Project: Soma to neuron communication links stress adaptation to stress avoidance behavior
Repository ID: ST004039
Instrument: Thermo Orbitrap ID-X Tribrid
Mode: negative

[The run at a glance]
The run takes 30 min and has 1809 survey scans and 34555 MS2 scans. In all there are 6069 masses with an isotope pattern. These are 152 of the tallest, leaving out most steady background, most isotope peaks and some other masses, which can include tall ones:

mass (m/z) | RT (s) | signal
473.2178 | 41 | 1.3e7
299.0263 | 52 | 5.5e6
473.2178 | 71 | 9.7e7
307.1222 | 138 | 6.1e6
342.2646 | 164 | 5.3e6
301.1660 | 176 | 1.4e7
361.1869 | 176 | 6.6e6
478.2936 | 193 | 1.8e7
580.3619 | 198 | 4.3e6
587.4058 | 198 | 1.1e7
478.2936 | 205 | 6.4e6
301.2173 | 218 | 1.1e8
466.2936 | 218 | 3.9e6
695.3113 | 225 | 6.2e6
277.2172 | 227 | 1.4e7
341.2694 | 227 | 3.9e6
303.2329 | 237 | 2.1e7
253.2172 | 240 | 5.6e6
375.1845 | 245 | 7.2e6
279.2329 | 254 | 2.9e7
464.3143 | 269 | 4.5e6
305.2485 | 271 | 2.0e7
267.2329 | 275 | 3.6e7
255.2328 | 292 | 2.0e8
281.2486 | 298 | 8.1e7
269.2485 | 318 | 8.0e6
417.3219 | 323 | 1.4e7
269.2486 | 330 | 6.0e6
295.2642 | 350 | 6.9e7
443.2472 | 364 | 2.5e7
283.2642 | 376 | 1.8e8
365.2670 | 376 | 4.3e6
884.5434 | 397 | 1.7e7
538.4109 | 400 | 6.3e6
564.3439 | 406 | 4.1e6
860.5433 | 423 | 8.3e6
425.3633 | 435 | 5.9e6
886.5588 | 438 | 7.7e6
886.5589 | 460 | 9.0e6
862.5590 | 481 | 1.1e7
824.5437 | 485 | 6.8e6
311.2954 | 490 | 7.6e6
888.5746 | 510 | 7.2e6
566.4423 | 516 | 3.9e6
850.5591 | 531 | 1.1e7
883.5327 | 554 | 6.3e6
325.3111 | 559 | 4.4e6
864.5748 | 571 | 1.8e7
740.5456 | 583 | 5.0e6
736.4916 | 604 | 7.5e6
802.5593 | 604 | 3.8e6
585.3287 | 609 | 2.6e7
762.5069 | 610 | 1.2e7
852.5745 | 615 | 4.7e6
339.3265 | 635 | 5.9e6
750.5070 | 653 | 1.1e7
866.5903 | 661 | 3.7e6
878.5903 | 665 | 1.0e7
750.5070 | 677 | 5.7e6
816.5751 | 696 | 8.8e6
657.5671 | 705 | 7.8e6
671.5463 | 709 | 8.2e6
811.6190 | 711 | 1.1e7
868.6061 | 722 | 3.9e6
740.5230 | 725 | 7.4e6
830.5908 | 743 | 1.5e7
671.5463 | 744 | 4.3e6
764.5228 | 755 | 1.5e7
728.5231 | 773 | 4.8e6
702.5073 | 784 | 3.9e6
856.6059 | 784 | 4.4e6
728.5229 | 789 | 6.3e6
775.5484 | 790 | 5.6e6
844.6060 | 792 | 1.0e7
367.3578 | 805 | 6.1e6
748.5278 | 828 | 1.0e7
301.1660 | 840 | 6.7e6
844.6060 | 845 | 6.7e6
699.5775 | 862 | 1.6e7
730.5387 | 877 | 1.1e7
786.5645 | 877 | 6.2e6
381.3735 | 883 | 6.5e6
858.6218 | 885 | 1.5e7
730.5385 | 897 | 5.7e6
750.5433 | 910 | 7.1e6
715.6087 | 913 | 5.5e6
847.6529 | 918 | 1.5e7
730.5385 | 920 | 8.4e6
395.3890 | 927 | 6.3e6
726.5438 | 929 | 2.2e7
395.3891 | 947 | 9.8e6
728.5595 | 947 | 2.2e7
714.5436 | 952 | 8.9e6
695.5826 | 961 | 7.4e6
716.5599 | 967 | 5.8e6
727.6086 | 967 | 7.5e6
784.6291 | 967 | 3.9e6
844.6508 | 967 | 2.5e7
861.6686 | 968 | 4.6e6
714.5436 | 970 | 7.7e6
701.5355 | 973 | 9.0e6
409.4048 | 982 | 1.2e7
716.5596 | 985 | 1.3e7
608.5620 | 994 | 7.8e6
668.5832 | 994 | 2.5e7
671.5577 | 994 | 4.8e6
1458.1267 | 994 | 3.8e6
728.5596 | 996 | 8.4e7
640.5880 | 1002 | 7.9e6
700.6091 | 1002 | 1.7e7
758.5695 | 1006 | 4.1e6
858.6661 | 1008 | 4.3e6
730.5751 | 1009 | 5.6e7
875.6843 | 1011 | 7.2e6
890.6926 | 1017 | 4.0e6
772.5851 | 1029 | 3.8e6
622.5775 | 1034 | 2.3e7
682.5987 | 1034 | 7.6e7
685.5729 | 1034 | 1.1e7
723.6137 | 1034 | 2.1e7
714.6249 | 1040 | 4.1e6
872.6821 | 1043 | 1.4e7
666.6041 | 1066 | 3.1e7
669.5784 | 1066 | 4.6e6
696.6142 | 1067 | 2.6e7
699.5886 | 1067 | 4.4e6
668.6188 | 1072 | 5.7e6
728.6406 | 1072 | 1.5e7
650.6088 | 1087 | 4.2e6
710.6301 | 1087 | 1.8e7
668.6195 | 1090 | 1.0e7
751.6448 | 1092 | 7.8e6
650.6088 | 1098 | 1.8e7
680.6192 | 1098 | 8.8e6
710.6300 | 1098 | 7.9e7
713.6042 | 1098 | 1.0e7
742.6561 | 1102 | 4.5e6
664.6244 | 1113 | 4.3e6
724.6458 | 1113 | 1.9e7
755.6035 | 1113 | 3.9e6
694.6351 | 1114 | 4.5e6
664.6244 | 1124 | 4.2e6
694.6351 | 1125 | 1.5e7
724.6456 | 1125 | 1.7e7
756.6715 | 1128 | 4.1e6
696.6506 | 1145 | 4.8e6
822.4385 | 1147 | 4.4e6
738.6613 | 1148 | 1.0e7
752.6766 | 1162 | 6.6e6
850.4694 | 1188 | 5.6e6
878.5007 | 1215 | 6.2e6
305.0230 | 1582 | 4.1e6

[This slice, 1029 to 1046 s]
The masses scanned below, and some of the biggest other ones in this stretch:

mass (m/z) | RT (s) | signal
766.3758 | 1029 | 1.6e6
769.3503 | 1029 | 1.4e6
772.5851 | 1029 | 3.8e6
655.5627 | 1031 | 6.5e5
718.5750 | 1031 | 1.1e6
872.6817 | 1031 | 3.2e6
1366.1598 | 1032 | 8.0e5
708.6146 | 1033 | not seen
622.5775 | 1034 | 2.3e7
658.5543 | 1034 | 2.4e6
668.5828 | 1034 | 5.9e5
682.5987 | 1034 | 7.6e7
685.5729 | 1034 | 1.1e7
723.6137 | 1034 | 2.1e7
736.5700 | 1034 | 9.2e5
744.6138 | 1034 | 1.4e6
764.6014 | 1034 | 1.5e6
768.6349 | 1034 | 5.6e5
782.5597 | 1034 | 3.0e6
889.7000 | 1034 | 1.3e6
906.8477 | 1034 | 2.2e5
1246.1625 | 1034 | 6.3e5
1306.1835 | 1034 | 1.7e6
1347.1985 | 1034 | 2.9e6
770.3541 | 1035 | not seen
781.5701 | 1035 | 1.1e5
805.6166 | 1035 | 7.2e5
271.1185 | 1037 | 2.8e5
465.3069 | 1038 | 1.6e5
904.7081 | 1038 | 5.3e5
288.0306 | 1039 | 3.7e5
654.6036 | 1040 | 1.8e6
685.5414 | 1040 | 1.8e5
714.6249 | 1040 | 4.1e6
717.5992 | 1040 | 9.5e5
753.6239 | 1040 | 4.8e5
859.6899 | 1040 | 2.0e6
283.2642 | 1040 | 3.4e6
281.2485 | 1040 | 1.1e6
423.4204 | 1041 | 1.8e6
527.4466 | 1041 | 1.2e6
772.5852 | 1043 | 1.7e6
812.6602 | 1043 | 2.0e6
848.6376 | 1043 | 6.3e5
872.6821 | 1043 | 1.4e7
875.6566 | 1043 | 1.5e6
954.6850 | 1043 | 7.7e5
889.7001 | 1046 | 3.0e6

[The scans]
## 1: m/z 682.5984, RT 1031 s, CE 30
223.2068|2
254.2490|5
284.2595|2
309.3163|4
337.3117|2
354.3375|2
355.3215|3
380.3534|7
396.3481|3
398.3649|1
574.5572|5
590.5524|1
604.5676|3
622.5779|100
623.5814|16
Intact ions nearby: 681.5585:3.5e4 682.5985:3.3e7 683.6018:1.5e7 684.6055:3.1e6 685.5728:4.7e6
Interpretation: Fragments: 622.5779 C39H76NO4-, 574.5572 C38H72NO2-, 380.3534 C24H46NO2-. Composition C41H80NO6-; not identified further.

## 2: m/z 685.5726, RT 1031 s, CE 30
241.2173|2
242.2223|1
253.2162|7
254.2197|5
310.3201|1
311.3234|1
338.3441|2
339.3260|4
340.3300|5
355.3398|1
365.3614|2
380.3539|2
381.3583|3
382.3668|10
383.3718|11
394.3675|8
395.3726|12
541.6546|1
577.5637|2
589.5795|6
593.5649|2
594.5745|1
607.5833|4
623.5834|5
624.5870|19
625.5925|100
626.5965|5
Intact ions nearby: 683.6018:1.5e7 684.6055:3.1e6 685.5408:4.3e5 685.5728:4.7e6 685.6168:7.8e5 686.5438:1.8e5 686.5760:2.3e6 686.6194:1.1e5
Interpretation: Elutes with scan 1, and together they fit one molecule, C39H77NO4, as [M+CH3COO]- there and [M+NO3]- here. From this scan alone: Likely inorganic or metal-containing ion. A better scan would help confirm this.

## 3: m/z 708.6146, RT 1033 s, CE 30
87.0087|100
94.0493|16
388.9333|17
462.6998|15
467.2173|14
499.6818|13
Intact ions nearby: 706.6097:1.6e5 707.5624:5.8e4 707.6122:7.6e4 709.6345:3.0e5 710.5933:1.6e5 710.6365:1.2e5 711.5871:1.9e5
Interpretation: A weak lead: Cer 41:2;O3, C41H79NO4, [M+CH3COO]-. A better scan would help confirm this.

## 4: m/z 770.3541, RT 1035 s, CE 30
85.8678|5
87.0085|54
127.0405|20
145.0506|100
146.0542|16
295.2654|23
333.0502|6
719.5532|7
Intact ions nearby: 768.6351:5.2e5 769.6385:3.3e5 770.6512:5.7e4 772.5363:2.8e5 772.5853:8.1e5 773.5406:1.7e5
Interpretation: No annotation.

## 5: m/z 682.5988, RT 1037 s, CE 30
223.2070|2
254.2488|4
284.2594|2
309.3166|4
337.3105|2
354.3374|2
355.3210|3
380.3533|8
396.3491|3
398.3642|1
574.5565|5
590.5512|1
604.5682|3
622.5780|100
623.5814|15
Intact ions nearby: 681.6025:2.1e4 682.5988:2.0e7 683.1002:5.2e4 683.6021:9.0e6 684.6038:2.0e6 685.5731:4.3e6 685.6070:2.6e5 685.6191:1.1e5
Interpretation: Assigned ions: 622.5780 C39H76NO4-, 574.5565 C38H72NO2-, 380.3533 C24H46NO2-. Composition C41H80NO6-; not identified further.

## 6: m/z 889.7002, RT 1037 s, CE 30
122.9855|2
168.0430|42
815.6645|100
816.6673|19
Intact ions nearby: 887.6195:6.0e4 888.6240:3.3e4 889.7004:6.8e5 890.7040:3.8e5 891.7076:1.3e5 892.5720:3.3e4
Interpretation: Fragment formulas: 815.6645 C46H92N2O7P-, 168.0430 C4H11NO4P-. Lipid SM 42:1;O3 (C47H95N2O7P, [M+CH3COO]-); chains and positions are not fixed.

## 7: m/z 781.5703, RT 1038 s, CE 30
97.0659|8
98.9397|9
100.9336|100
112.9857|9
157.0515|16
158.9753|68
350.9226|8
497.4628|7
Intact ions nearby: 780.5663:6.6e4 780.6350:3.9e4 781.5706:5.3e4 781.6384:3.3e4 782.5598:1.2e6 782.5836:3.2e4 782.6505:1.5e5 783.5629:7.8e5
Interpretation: Unknown. The spectrum may be mixed.

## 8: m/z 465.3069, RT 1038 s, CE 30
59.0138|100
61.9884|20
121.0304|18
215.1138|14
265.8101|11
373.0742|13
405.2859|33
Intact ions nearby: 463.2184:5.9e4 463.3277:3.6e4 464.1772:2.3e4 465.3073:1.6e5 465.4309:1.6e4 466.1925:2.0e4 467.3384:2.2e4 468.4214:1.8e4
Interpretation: Losses from the precursor: C2H4O2 to 405.2859.

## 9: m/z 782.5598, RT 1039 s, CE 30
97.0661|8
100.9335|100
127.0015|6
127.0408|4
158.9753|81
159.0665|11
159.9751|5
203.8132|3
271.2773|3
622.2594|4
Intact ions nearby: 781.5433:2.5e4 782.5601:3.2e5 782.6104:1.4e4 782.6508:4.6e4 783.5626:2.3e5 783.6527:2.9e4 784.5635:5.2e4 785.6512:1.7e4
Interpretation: Unknown.

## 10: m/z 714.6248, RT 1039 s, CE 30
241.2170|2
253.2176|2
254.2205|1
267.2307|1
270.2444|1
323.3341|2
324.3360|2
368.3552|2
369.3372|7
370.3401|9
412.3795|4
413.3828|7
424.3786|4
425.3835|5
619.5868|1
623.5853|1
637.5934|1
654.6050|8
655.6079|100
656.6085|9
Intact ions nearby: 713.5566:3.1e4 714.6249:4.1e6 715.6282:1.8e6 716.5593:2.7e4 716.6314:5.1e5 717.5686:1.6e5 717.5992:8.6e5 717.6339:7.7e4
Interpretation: Fragment formulas: 654.6050 C40H80NO5-, 412.3795 C25H50NO3-, 369.3372 C23H45O3-. Composition C42H84NO7-; not identified further.

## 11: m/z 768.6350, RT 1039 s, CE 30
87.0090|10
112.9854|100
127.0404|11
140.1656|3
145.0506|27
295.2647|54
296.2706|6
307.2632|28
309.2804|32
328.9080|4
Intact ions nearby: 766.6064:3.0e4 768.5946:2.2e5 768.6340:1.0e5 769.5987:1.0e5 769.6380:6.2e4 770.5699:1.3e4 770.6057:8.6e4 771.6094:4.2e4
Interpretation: Unknown. The spectrum may be mixed.

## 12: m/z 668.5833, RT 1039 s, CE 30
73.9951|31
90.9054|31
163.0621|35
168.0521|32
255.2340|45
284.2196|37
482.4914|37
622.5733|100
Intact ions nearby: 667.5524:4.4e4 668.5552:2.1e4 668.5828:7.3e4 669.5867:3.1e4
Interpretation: Appears at about the same time as scan 1, and the two masses fit one molecule, C39H77NO4, as [M+CH3COO]- there and [M+HCOO]- here. So this ion is probably C40H78NO6-.

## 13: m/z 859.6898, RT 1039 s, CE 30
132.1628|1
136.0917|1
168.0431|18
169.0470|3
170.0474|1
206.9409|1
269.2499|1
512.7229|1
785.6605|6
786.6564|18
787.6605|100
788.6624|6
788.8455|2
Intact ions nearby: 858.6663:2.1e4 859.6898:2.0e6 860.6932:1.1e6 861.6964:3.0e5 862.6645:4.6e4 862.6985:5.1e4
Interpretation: Peaks explained: 787.6605 C46H92O7P-, 168.0431 C4H11NO4P-. Probably SM 41:1;O2, C46H93N2O6P, as [M+CH3COO]-.

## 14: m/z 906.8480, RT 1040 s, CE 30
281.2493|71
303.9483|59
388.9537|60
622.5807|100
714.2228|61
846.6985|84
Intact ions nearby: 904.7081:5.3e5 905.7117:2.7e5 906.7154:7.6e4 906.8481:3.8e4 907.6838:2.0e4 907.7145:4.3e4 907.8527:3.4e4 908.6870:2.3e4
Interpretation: Tentative composition C57H112NO6-. A better scan would help confirm this. Some main peaks are unassigned, so the spectrum may be mixed. The spectrum may be mixed.

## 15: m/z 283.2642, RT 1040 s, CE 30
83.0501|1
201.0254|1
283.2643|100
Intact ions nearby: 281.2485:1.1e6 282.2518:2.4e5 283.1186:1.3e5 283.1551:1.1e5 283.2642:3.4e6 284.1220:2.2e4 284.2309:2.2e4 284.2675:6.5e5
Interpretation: Composition C18H35O2-; not identified further. A better scan would help confirm this.

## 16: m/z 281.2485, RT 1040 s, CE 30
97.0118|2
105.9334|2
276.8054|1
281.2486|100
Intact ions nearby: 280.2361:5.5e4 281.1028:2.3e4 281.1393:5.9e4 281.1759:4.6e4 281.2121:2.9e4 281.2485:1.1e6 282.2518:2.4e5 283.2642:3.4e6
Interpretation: Tentative composition C18H33O2-. A better scan would help confirm this.

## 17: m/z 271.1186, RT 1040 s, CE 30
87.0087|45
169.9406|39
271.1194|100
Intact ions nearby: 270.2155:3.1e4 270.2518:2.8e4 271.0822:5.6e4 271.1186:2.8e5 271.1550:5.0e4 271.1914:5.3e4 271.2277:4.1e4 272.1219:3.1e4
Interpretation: Composition C13H19O6-; not identified further. A better scan would help confirm this.

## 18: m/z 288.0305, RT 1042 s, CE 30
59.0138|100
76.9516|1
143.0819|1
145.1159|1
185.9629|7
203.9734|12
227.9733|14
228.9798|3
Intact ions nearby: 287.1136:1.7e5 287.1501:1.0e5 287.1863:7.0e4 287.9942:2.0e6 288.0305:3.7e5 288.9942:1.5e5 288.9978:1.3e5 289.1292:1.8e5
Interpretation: Tentative formulas, best first: C11H12Cl2N3O2- 0.75. The first would be C11H13Cl2N3O2 as [M-H]-. Assuming C11H12Cl2N3O2-: peaks explained: 227.9733 C8H4Cl2N3O-, 203.9734 C6H4Cl2N3O-, 185.9629 C6H2Cl2N3-, 59.0138 C2H3O2-. The spectrum may be mixed.

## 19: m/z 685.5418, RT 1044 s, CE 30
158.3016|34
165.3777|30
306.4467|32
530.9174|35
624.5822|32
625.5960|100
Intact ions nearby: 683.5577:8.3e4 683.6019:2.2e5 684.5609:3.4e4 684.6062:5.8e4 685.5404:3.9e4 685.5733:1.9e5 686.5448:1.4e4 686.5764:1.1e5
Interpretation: Likely inorganic or metal-containing ion. A better scan would help confirm this. The spectrum may be mixed.

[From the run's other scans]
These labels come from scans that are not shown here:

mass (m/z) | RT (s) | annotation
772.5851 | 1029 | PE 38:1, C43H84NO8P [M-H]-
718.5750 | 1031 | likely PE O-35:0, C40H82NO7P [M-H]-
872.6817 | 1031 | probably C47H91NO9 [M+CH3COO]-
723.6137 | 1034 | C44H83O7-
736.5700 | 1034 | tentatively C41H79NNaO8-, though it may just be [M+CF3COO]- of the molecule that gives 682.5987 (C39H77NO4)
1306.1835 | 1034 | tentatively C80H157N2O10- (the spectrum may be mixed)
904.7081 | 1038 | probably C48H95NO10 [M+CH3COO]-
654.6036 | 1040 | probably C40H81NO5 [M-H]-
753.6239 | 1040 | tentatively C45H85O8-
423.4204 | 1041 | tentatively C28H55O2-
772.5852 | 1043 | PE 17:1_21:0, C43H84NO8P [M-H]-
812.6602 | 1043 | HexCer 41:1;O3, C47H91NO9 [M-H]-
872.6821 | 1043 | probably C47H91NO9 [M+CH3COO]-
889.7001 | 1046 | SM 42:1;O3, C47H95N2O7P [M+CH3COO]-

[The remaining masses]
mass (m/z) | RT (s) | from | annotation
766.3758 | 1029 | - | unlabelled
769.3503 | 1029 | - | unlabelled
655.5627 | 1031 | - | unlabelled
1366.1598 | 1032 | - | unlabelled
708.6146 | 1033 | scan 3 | tentatively Cer 41:2;O3, C41H79NO4 [M+CH3COO]- (not in the survey scan, so doubtful)
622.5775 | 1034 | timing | probably [M-H]- of the molecule that gives 682.5987 (C39H77NO4)
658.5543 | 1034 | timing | probably [M+Cl]- of the molecule that gives 682.5987 (C39H77NO4)
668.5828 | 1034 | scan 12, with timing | probably [M+HCOO]- of the molecule that gives 682.5987 (C39H77NO4)
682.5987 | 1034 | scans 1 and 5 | C41H80NO6-, which with 622.5775, 668.5828, 658.5543, 685.5729 and 1246.1625 fits [M+CH3COO]- of C39H77NO4
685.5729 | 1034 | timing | probably [M+NO3]- of the molecule that gives 682.5987 (C39H77NO4)
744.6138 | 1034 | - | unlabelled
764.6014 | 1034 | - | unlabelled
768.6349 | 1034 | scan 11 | unlabelled
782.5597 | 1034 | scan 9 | unlabelled
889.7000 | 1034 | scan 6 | SM 42:1;O3, C47H95N2O7P [M+CH3COO]-
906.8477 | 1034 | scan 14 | tentatively C57H112NO6- (the spectrum may be mixed)
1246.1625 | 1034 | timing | probably [2M-H]- of the molecule that gives 682.5987 (C39H77NO4)
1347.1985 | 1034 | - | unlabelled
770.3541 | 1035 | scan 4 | unlabelled
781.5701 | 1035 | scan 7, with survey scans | probably an isotope peak of 780.5655
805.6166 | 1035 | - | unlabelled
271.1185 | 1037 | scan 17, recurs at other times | probably C13H19O6- (perhaps background, or a peak's tail)
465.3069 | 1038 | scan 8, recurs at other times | unlabelled (perhaps background, or a peak's tail)
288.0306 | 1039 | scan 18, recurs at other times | unlabelled (perhaps background, or a peak's tail)
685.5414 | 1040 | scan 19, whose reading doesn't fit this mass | unlabelled
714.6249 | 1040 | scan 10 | probably C42H84NO7-
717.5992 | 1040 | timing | probably [M+NO3]- of the molecule that gives 654.6036 (C40H81NO5)
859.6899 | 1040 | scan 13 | likely SM 41:1;O2, C46H93N2O6P [M+CH3COO]-
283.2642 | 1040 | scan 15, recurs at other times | probably C18H35O2- (perhaps background, or a peak's tail)
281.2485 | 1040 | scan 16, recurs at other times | tentatively C18H33O2- (perhaps background, or a peak's tail)
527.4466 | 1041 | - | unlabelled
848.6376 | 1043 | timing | probably [M+Cl]- of the molecule that gives 812.6602 (HexCer 41:1;O3)
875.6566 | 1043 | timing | probably [M+NO3]- of the molecule that gives 812.6602 (HexCer 41:1;O3)
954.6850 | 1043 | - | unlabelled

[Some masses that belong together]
- At 1034 s, 6 masses probably come from one molecule, C39H77NO4: 682.5987 [M+CH3COO]-, 622.5775 [M-H]-, 668.5828 [M+HCOO]-, 658.5543 [M+Cl]-, 685.5729 [M+NO3]- and 1246.1625 [2M-H]-.
- At 1040 s, 2 masses probably come from one molecule, C40H81NO5: 654.6036 [M-H]- and 717.5992 [M+NO3]-.
- At 1043 s, 3 masses probably come from one molecule, HexCer 41:1;O3 (C47H91NO9): 812.6602 [M-H]-, 848.6376 [M+Cl]- and 875.6566 [M+NO3]-.